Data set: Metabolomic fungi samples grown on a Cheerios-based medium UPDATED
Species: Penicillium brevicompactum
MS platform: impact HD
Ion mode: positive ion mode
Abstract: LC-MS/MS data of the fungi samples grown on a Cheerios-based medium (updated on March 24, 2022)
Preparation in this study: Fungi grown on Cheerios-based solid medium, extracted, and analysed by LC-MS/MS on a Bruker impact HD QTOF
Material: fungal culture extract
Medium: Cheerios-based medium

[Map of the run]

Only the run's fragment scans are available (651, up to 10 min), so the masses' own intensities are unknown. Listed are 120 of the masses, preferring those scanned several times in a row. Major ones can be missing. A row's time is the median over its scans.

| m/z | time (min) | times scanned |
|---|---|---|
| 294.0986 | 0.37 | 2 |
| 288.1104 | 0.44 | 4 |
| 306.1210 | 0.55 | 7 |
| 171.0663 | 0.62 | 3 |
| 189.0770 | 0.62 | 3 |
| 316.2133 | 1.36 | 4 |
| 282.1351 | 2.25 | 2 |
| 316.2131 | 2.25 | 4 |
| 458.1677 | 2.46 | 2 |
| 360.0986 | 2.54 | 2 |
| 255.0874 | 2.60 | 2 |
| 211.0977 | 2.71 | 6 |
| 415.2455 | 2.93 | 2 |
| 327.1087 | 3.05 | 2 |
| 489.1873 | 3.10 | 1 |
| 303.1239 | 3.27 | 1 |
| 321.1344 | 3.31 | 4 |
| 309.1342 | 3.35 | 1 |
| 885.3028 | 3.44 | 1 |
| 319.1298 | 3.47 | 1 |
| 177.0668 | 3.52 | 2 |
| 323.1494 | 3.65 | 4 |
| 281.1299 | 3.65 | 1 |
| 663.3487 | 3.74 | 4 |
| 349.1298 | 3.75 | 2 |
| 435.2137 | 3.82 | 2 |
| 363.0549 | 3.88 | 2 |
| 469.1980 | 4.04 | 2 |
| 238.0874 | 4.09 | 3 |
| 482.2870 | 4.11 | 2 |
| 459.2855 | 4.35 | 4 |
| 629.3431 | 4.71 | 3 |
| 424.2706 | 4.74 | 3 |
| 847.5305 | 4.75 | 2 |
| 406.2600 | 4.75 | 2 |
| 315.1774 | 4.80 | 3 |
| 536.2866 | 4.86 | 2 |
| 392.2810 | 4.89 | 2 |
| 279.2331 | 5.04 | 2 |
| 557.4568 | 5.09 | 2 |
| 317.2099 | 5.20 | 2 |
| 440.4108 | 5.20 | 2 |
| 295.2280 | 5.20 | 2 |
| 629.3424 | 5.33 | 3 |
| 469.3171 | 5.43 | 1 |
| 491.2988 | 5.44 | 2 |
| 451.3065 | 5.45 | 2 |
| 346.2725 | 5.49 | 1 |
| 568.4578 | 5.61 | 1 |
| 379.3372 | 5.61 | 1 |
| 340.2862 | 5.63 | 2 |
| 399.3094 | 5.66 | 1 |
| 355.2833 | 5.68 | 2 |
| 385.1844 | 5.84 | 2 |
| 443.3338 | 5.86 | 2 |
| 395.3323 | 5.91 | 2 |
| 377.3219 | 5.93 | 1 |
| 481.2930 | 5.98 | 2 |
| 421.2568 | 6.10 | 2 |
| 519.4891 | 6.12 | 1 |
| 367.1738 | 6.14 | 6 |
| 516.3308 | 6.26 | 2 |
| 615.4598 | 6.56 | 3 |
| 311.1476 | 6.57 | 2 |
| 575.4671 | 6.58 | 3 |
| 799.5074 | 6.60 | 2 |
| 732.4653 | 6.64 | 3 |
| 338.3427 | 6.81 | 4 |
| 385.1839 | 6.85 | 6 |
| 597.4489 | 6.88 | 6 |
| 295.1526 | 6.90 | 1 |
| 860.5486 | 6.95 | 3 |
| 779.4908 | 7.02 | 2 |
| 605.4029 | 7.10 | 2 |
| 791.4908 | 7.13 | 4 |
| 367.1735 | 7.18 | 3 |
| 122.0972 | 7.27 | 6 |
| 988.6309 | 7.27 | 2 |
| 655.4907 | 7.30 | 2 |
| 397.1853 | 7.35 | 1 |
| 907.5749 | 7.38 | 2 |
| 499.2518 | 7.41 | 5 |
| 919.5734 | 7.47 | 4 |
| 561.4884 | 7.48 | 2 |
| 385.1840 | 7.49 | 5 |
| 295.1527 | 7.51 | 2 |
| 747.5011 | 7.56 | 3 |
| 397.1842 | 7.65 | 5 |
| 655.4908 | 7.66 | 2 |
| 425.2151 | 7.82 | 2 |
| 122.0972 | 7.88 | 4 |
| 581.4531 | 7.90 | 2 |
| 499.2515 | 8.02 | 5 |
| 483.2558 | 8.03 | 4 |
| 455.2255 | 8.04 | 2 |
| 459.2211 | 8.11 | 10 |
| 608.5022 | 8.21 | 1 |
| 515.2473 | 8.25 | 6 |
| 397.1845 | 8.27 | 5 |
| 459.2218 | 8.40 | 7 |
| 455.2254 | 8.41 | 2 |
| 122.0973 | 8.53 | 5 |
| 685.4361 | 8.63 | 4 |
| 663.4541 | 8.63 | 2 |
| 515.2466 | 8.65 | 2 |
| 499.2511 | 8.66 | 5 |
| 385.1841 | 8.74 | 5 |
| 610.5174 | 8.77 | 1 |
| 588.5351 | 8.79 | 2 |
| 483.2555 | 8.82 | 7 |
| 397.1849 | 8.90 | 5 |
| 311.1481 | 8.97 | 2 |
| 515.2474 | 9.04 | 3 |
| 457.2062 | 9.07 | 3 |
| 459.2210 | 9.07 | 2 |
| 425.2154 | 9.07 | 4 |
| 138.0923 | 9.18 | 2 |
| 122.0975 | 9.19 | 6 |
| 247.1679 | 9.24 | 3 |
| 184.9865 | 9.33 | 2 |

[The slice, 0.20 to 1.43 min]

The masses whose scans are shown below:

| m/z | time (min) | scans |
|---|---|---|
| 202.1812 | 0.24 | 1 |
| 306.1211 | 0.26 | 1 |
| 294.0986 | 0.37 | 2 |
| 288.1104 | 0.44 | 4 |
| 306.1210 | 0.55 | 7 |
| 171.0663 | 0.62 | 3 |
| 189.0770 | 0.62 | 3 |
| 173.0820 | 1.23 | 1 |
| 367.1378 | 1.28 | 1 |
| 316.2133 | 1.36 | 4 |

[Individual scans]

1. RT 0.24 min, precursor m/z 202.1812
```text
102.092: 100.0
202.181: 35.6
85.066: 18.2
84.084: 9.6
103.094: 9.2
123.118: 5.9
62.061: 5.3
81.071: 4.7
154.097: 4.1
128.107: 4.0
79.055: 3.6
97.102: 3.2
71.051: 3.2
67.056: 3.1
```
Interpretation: Putatively 4-Hydroxy-1-(2-hydroxyethyl)-2,2,6,6-tetramethylpiperidine (C11H23NO2, [M+H]+): CC1(C)CC(O)CC(C)(C)N1CCO.
Peak assignments: 202.181 = precursor; 128.107 = C7H14NO+ (loss of C4H10O); 123.118 = C9H15+; 102.092 = C5H12NO+; 85.066 = C5H9O+; 81.071 = C6H9+

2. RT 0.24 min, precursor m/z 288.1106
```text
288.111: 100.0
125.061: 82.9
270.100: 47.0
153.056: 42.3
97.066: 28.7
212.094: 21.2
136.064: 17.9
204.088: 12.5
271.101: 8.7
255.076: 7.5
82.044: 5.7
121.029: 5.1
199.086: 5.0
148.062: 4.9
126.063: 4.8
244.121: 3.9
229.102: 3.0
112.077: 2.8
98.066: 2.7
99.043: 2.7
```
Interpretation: Ion formula probably C13H14N5O3+.
Peak assignments: 288.111 = precursor; 270.100 = C13H12N5O2+ (loss of H2O); 244.121 = C12H14N5O+ (loss of CO2); 212.094 = C11H10N5+ (loss of C2H4O3); 204.088 = C9H10N5O+ (loss of C4H4O2); 153.056 = C8H9O3+; 148.062 = C6H6N5+; 125.061 = C7H9O2+; 121.029 = C7H5O2+; 97.066 = C6H9O+

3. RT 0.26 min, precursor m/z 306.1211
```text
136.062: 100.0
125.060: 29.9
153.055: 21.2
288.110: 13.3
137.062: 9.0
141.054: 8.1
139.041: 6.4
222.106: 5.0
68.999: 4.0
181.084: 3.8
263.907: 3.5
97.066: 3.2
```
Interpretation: C13H16N5O4+; most likely C13H15N5O4 as [M+H]+. No structure assigned.
Peak assignments: 288.110 = C13H14N5O3+ (loss of H2O); 153.055 = C8H9O3+; 125.060 = C7H9O2+
Ranked candidates for C13H15N5O4 [M+H]+: COC1=CC(=O)OC1(O)C(C)Cn1cnc2c(N)ncnc21 (in silico), p=0.15; not listed, p=0.85

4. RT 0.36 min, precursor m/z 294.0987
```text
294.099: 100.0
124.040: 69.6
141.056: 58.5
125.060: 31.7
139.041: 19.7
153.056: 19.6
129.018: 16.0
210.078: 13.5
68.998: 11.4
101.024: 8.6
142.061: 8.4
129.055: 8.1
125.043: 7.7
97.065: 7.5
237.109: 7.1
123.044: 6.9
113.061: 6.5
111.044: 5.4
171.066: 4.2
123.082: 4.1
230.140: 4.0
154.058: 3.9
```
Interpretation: Candidate ion formulas, none certain: C14H16NO6+ 0.87. If right, neutral C14H15NO6, [M+H]+. If C14H16NO6+: fragment formulas: 210.078 C10H12NO4+, 171.066 C8H11O4+, 153.056 C8H9O3+, 141.056 C7H9O3+, 129.055 C6H9O3+, 129.018 C5H5O4+, 125.060 C7H9O2+, 124.040 C6H6NO2+, 123.082 C8H11O+, 113.061 C6H9O2+, 111.044 C6H7O2+, 101.024 C4H5O3+, 97.065 C6H9O+, 68.998 C3HO2+. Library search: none.

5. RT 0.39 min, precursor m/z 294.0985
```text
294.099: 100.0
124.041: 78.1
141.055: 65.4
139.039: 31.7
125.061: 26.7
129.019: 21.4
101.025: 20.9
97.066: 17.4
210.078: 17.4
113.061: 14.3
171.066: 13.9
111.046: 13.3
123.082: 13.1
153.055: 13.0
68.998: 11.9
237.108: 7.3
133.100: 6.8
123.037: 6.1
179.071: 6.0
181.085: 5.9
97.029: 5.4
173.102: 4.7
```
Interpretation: Candidate ion formulas, none certain: C14H16NO6+ 0.82. If right, neutral C14H15NO6, [M+H]+. If C14H16NO6+: assigned ions: 210.078 C10H12NO4+, 179.071 C10H11O3+, 171.066 C8H11O4+, 153.055 C8H9O3+, 141.055 C7H9O3+, 139.039 C7H7O3+, 129.019 C5H5O4+, 125.061 C7H9O2+, 124.041 C6H6NO2+, 123.082 C8H11O+, 113.061 C6H9O2+, 111.046 C6H7O2+, 101.025 C4H5O3+, 97.066 C6H9O+, 97.029 C5H5O2+, 68.998 C3HO2+. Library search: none.

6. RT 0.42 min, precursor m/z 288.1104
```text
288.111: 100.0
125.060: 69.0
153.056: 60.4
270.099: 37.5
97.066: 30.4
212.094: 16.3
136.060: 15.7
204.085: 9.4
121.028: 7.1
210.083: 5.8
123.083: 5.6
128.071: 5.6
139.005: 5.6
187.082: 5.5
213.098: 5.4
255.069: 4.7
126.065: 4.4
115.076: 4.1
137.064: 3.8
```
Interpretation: Ion formula probably C13H14N5O3+.
Peak assignments: 288.111 = precursor; 270.099 = C13H12N5O2+ (loss of H2O); 212.094 = C11H10N5+ (loss of C2H4O3); 153.056 = C8H9O3+; 128.071 = C6H10NO2+; 125.060 = C7H9O2+; 97.066 = C6H9O+

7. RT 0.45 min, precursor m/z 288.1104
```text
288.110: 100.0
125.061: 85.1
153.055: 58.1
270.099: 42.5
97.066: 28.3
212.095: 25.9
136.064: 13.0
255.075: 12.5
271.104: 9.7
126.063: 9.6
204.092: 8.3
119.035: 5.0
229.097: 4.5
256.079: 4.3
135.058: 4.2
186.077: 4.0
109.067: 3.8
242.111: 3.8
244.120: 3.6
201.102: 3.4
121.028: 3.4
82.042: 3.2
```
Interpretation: Ion formula probably C13H14N5O3+.
Peak assignments: 288.110 = precursor; 270.099 = C13H12N5O2+ (loss of H2O); 244.120 = C12H14N5O+ (loss of CO2); 212.095 = C11H10N5+ (loss of C2H4O3); 153.055 = C8H9O3+; 125.061 = C7H9O2+; 119.035 = C5H3N4+; 109.067 = C7H9O+; 97.066 = C6H9O+

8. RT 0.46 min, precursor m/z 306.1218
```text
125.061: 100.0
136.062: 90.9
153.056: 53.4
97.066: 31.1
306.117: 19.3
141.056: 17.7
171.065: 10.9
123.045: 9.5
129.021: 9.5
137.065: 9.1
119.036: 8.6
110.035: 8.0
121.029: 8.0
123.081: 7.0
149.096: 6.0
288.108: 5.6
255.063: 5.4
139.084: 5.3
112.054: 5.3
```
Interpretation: C13H16N5O4+; most likely C13H15N5O4 as [M+H]+. No structure assigned.
Peak assignments: 171.065 = C8H11O4+; 153.056 = C8H9O3+; 149.096 = C10H13O+; 141.056 = C7H9O3+; 125.061 = C7H9O2+; 123.081 = C8H11O+; 121.029 = C7H5O2+; 119.036 = C5H3N4+; 110.035 = C4H4N3O+; 97.066 = C6H9O+
Ranked candidates for C13H15N5O4 [M+H]+: COC1=CC(=O)OC1(O)C(C)Cn1cnc2c(N)ncnc21 (in silico), p=0.15; not listed, p=0.85

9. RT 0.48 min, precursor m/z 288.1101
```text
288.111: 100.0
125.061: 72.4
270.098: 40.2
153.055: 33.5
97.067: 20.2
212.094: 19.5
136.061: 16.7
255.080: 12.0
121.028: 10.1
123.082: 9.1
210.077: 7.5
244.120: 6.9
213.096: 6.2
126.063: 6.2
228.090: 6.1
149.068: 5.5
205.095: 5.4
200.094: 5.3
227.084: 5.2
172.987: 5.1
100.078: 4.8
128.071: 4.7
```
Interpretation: Ion formula probably C13H14N5O3+.
Peak assignments: 288.111 = precursor; 270.098 = C13H12N5O2+ (loss of H2O); 244.120 = C12H14N5O+ (loss of CO2); 228.090 = C11H10N5O+ (loss of C2H4O2); 212.094 = C11H10N5+ (loss of C2H4O3); 200.094 = C10H10N5+ (loss of C3H4O3); 153.055 = C8H9O3+; 128.071 = C6H10NO2+; 125.061 = C7H9O2+; 123.082 = C8H11O+; 121.028 = C7H5O2+

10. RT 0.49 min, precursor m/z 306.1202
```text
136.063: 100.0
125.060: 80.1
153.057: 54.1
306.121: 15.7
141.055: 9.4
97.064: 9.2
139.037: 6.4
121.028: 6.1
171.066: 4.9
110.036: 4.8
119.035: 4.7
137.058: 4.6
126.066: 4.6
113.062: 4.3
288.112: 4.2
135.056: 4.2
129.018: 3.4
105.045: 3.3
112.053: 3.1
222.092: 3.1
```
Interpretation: C13H16N5O4+; most likely C13H15N5O4 as [M+H]+. No structure assigned.
Peak assignments: 306.121 = precursor; 288.112 = C13H14N5O3+ (loss of H2O); 171.066 = C8H11O4+; 153.057 = C8H9O3+; 141.055 = C7H9O3+; 136.063 = C5H6N5+; 135.056 = C7H7N2O+; 125.060 = C7H9O2+; 121.028 = C7H5O2+; 113.062 = C6H9O2+; 110.036 = C4H4N3O+; 97.064 = C6H9O+
Ranked candidates for C13H15N5O4 [M+H]+: COC1=CC(=O)OC1(O)C(C)Cn1cnc2c(N)ncnc21 (in silico), p=0.15; not listed, p=0.85

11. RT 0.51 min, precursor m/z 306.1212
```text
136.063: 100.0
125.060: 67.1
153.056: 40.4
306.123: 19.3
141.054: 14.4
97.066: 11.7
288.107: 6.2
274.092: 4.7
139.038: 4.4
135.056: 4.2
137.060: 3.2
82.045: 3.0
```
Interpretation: C13H16N5O4+; most likely C13H15N5O4 as [M+H]+. No structure assigned.
Peak assignments: 306.123 = precursor; 153.056 = C8H9O3+; 136.063 = C5H6N5+; 135.056 = C7H7N2O+; 125.060 = C7H9O2+; 97.066 = C6H9O+
Ranked candidates for C13H15N5O4 [M+H]+: COC1=CC(=O)OC1(O)C(C)Cn1cnc2c(N)ncnc21 (in silico), p=0.15; not listed, p=0.85

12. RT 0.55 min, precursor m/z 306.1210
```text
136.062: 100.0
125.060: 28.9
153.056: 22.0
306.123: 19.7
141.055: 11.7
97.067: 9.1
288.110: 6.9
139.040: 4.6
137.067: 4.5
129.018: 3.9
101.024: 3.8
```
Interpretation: C13H16N5O4+; most likely C13H15N5O4 as [M+H]+. No structure assigned.
Peak assignments: 306.123 = precursor; 288.110 = C13H14N5O3+ (loss of H2O); 153.056 = C8H9O3+; 141.055 = C7H9O3+; 139.040 = C7H7O3+; 125.060 = C7H9O2+; 97.067 = C6H9O+
Ranked candidates for C13H15N5O4 [M+H]+: COC1=CC(=O)OC1(O)C(C)Cn1cnc2c(N)ncnc21 (in silico), p=0.15; not listed, p=0.85

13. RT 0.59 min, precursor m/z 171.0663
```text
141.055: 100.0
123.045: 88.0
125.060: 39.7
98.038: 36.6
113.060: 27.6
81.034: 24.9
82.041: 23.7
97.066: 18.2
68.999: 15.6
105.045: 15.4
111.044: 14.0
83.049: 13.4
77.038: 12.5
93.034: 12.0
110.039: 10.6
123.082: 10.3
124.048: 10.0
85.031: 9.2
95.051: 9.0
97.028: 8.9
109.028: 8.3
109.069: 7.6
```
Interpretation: C8H11O4+; most likely C8H10O4 as [M+H]+. No structure assigned.
Peak assignments: 141.055 = C7H9O3+ (loss of CH2O); 125.060 = C7H9O2+ (loss of CH2O2); 113.060 = C6H9O2+ (loss of C2H2O2); 111.044 = C6H7O2+ (loss of C2H4O2); 97.066 = C6H9O+ (loss of C2H2O3); 95.051 = C6H7O+ (loss of C2H4O3); 93.034 = C6H5O+ (loss of C2H6O3); 83.049 = C5H7O+ (loss of C3H4O3); 81.034 = C5H5O+ (loss of C3H6O3); 77.038 = C6H5+ (loss of C2H6O4)

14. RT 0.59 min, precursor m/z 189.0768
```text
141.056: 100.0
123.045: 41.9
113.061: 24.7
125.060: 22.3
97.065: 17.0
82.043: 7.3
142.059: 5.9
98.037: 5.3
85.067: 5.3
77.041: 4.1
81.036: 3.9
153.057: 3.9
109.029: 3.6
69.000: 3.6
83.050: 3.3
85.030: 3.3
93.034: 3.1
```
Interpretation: C8H13O5+; most likely C8H12O5 as [M+H]+. No structure assigned.
Peak assignments: 141.056 = C7H9O3+ (loss of CH4O2); 125.060 = C7H9O2+ (loss of CH2O2 + H2O); 113.061 = C6H9O2+ (loss of C2H4O3); 97.065 = C6H9O+ (loss of C2H4O4)

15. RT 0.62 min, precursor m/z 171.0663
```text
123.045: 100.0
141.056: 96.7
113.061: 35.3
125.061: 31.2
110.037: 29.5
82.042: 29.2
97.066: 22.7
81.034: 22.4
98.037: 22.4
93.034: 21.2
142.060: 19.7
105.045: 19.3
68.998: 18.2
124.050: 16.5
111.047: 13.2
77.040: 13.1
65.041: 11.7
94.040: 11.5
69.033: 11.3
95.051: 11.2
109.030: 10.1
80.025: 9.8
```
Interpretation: Appears at about the same time as scan 14, and the two masses fit one molecule, C8H12O5, as [M+H]+ there and [M+H-H2O]+ here. That would make the ion C8H11O4+.
Peak assignments: 141.056 = C7H9O3+ (loss of CH2O); 125.061 = C7H9O2+ (loss of CH2O2); 113.061 = C6H9O2+ (loss of C2H2O2); 109.030 = C6H5O2+ (loss of C2H6O2); 97.066 = C6H9O+ (loss of C2H2O3); 95.051 = C6H7O+ (loss of C2H4O3); 93.034 = C6H5O+ (loss of C2H6O3); 81.034 = C5H5O+ (loss of C3H6O3); 77.040 = C6H5+ (loss of C2H6O4); 69.033 = C4H5O+; 68.998 = C3HO2+

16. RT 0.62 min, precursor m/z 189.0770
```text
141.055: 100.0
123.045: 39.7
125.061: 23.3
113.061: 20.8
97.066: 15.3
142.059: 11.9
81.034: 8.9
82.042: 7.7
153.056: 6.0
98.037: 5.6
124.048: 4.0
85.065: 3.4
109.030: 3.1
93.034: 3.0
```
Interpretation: C8H13O5+; most likely C8H12O5 as [M+H]+. No structure assigned.
Peak assignments: 153.056 = C8H9O3+ (loss of 2 H2O); 141.055 = C7H9O3+ (loss of CH4O2); 125.061 = C7H9O2+ (loss of CH2O2 + H2O); 113.061 = C6H9O2+ (loss of C2H4O3); 97.066 = C6H9O+ (loss of C2H4O4); 81.034 = C5H5O+

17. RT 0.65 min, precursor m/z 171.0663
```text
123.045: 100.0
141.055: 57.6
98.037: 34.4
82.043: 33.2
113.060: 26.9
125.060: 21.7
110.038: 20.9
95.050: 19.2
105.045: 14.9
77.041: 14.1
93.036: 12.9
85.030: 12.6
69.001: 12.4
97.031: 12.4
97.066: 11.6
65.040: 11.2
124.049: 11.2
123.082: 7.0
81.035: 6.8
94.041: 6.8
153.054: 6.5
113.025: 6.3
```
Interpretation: Appears at about the same time as scan 14, and together they fit one molecule, C8H12O5, as [M+H]+ there and [M+H-H2O]+ here. That would make the ion C8H11O4+.
Peak assignments: 141.055 = C7H9O3+ (loss of CH2O); 125.060 = C7H9O2+ (loss of CH2O2); 113.060 = C6H9O2+ (loss of C2H2O2); 97.066 = C6H9O+ (loss of C2H2O3); 95.050 = C6H7O+ (loss of C2H4O3); 85.030 = C4H5O2+ (loss of C4H6O2); 81.035 = C5H5O+ (loss of C3H6O3); 65.040 = C5H5+

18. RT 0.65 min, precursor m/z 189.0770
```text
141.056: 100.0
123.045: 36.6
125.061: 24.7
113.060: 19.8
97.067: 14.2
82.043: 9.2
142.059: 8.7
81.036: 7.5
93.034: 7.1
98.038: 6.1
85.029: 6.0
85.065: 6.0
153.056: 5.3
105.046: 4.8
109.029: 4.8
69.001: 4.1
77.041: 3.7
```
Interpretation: C8H13O5+; most likely C8H12O5 as [M+H]+. No structure assigned.
Peak assignments: 153.056 = C8H9O3+ (loss of 2 H2O); 141.056 = C7H9O3+ (loss of CH4O2); 125.061 = C7H9O2+ (loss of CH2O2 + H2O); 113.060 = C6H9O2+ (loss of C2H4O3); 109.029 = C6H5O2+; 93.034 = C6H5O+; 85.065 = C5H9O+; 85.029 = C4H5O2+

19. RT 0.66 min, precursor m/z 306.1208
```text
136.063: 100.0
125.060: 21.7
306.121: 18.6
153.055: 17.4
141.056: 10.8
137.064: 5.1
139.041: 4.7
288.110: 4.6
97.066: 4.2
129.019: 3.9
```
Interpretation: C13H16N5O4+; most likely C13H15N5O4 as [M+H]+. No structure assigned.
Peak assignments: 306.121 = precursor; 288.110 = C13H14N5O3+ (loss of H2O); 153.055 = C8H9O3+; 141.056 = C7H9O3+; 139.041 = C7H7O3+; 125.060 = C7H9O2+; 97.066 = C6H9O+
Ranked candidates for C13H15N5O4 [M+H]+: COC1=CC(=O)OC1(O)C(C)Cn1cnc2c(N)ncnc21 (in silico), p=0.15; not listed, p=0.85

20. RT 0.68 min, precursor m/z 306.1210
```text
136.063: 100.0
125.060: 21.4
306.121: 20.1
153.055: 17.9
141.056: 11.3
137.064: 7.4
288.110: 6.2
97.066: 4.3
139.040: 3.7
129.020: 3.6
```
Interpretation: C13H16N5O4+; most likely C13H15N5O4 as [M+H]+. No structure assigned.
Peak assignments: 306.121 = precursor; 288.110 = C13H14N5O3+ (loss of H2O); 153.055 = C8H9O3+; 141.056 = C7H9O3+; 125.060 = C7H9O2+; 97.066 = C6H9O+
Ranked candidates for C13H15N5O4 [M+H]+: COC1=CC(=O)OC1(O)C(C)Cn1cnc2c(N)ncnc21 (in silico), p=0.15; not listed, p=0.85

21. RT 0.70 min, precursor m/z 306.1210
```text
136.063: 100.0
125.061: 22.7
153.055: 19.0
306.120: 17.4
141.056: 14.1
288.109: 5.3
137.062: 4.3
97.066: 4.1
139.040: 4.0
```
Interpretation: C13H16N5O4+; most likely C13H15N5O4 as [M+H]+. No structure assigned.
Peak assignments: 306.120 = precursor; 288.109 = C13H14N5O3+ (loss of H2O); 153.055 = C8H9O3+; 141.056 = C7H9O3+; 136.063 = C5H6N5+; 125.061 = C7H9O2+; 97.066 = C6H9O+
Ranked candidates for C13H15N5O4 [M+H]+: COC1=CC(=O)OC1(O)C(C)Cn1cnc2c(N)ncnc21 (in silico), p=0.15; not listed, p=0.85

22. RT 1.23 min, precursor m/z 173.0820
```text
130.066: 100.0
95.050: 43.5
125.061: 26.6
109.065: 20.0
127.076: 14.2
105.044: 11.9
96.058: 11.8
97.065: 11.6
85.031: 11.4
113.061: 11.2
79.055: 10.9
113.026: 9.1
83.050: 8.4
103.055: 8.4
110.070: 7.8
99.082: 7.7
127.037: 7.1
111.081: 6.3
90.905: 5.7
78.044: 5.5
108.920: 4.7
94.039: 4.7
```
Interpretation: Ion formula probably C8H13O4+.
Peak assignments: 127.076 = C7H11O2+ (loss of CH2O2); 125.061 = C7H9O2+ (loss of CH4O2); 113.061 = C6H9O2+ (loss of C2H4O2); 111.081 = C7H11O+ (loss of CH2O3); 109.065 = C7H9O+ (loss of CH2O2 + H2O); 99.082 = C6H11O+ (loss of C2H2O3); 97.065 = C6H9O+ (loss of C2H4O3); 95.050 = C6H7O+ (loss of C2H6O3); 83.050 = C5H7O+ (loss of C3H6O3); 79.055 = C6H7+ (loss of C2H6O4)

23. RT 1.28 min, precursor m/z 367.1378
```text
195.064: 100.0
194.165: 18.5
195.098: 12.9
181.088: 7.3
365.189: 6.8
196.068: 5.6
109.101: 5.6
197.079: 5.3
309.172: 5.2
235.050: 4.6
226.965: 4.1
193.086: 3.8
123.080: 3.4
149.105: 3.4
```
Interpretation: Ion formula probably C16H24NaO8+.
Peak assignments: 197.079 = C8H14NaO4+; 195.064 = C8H12NaO4+; 181.088 = C10H13O3+; 109.101 = C8H13+

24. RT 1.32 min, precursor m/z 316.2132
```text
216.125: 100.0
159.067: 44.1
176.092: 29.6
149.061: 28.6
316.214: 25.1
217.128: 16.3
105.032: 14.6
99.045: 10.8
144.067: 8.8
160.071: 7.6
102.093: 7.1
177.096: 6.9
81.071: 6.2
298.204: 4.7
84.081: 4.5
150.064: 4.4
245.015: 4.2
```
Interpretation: Tentatively COC(=O)CCC(=O)OCCN1C(C)(C)CC(O)CC1(C)C or a related isomer (C16H29NO5, [M+H]+).
Peak assignments: 316.214 = precursor; 298.204 = C16H28NO4+ (loss of H2O); 216.125 = C10H18NO4+; 176.092 = C7H14NO4+; 159.067 = C7H11O4+; 149.061 = C9H9O2+; 144.067 = C6H10NO3+; 102.093 = C5H12NO+; 99.045 = C5H7O2+; 84.081 = C5H10N+; 81.071 = C6H9+
Ranked candidates for C16H29NO5 [M+H]+: COC(=O)CCC(=O)OCCN1C(C)(C)CC(O)CC1(C)C, p=0.41; C=C(CC(=O)OC)OOCCN1C(C)(C)CC(O)CC1(C)C, p=0.07; COC(=O)CCC(=O)OCCN1C(C)(C)CCC(O)C1(C)C, p=0.05; not listed, p=0.47

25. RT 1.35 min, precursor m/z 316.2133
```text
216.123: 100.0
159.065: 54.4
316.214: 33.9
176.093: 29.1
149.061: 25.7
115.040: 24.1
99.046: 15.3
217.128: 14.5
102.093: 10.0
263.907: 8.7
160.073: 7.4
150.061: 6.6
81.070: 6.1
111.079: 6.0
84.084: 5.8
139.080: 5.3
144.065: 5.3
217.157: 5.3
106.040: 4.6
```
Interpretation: Tentatively COC(=O)CCC(=O)OCCN1C(C)(C)CC(O)CC1(C)C or a related isomer (C16H29NO5, [M+H]+).
Peak assignments: 316.214 = precursor; 216.123 = C10H18NO4+; 176.093 = C7H14NO4+; 159.065 = C7H11O4+; 149.061 = C9H9O2+; 144.065 = C6H10NO3+; 115.040 = C5H7O3+; 102.093 = C5H12NO+; 99.046 = C5H7O2+; 81.070 = C6H9+
Ranked candidates for C16H29NO5 [M+H]+: COC(=O)CCC(=O)OCCN1C(C)(C)CC(O)CC1(C)C, p=0.41; C=C(CC(=O)OC)OOCCN1C(C)(C)CC(O)CC1(C)C, p=0.07; COC(=O)CCC(=O)OCCN1C(C)(C)CCC(O)C1(C)C, p=0.05; not listed, p=0.47

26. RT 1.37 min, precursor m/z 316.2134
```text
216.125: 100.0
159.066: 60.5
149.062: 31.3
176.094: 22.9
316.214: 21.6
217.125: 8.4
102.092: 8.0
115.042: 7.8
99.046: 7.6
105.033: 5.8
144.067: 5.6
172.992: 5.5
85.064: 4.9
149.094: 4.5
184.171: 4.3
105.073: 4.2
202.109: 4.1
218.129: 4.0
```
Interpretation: Tentatively COC(=O)CCC(=O)OCCN1C(C)(C)CC(O)CC1(C)C or a related isomer (C16H29NO5, [M+H]+).
Peak assignments: 316.214 = precursor; 217.125 = C14H17O2+; 216.125 = C10H18NO4+; 202.109 = C9H16NO4+; 184.171 = C11H22NO+; 159.066 = C7H11O4+; 149.062 = C9H9O2+; 144.067 = C6H10NO3+; 105.033 = C7H5O+; 102.092 = C5H12NO+; 99.046 = C5H7O2+; 85.064 = C5H9O+
Ranked candidates for C16H29NO5 [M+H]+: COC(=O)CCC(=O)OCCN1C(C)(C)CC(O)CC1(C)C, p=0.41; C=C(CC(=O)OC)OOCCN1C(C)(C)CC(O)CC1(C)C, p=0.07; COC(=O)CCC(=O)OCCN1C(C)(C)CCC(O)C1(C)C, p=0.05; not listed, p=0.47

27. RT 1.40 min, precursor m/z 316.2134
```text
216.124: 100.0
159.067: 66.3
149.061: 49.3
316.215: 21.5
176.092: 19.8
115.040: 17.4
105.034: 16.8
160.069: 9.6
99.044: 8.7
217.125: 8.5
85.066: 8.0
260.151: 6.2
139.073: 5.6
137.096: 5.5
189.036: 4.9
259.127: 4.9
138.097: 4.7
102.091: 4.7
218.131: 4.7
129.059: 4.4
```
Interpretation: Tentatively COC(=O)CCC(=O)OCCN1C(C)(C)CC(O)CC1(C)C or a related isomer (C16H29NO5, [M+H]+).
Peak assignments: 316.215 = precursor; 260.151 = C12H22NO5+ (loss of C4H8); 216.124 = C10H18NO4+; 176.092 = C7H14NO4+; 159.067 = C7H11O4+; 149.061 = C9H9O2+; 137.096 = C9H13O+; 115.040 = C5H7O3+; 105.034 = C7H5O+; 102.091 = C5H12NO+; 99.044 = C5H7O2+; 85.066 = C5H9O+
Ranked candidates for C16H29NO5 [M+H]+: COC(=O)CCC(=O)OCCN1C(C)(C)CC(O)CC1(C)C, p=0.41; C=C(CC(=O)OC)OOCCN1C(C)(C)CC(O)CC1(C)C, p=0.07; COC(=O)CCC(=O)OCCN1C(C)(C)CCC(O)C1(C)C, p=0.05; not listed, p=0.47

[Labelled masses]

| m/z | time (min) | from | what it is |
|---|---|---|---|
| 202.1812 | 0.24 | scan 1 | putatively 4-Hydroxy-1-(2-hydroxyethyl)-2,2,6,6-tetramethylpiperidine, C11H23NO2 [M+H]+, usually a lab contaminant |
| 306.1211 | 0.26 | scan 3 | probably C13H15N5O4 [M+H]+ |
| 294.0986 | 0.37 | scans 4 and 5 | unknown |
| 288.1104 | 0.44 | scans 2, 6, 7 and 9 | tentatively C13H14N5O3+ |
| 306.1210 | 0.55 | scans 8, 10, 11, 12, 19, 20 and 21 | probably C13H15N5O4 [M+H]+ |
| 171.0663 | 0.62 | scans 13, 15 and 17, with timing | probably [M+H-H2O]+ of the molecule that gives 189.0770 (C8H12O5) |
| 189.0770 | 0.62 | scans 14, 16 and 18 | probably C8H12O5 [M+H]+ |
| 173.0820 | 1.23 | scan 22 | tentatively C8H13O4+ |
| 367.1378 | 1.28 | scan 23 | tentatively C16H24NaO8+ |
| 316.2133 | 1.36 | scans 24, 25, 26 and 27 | tentatively COC(=O)CCC(=O)OCCN1C(C)(C)CC(O)CC1(C)C or an isomer, C16H29NO5 [M+H]+, usually a lab contaminant |

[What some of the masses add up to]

- At 0.62 min, 2 masses probably come from one molecule, C8H12O5: 189.0770 [M+H]+ and 171.0663 [M+H-H2O]+.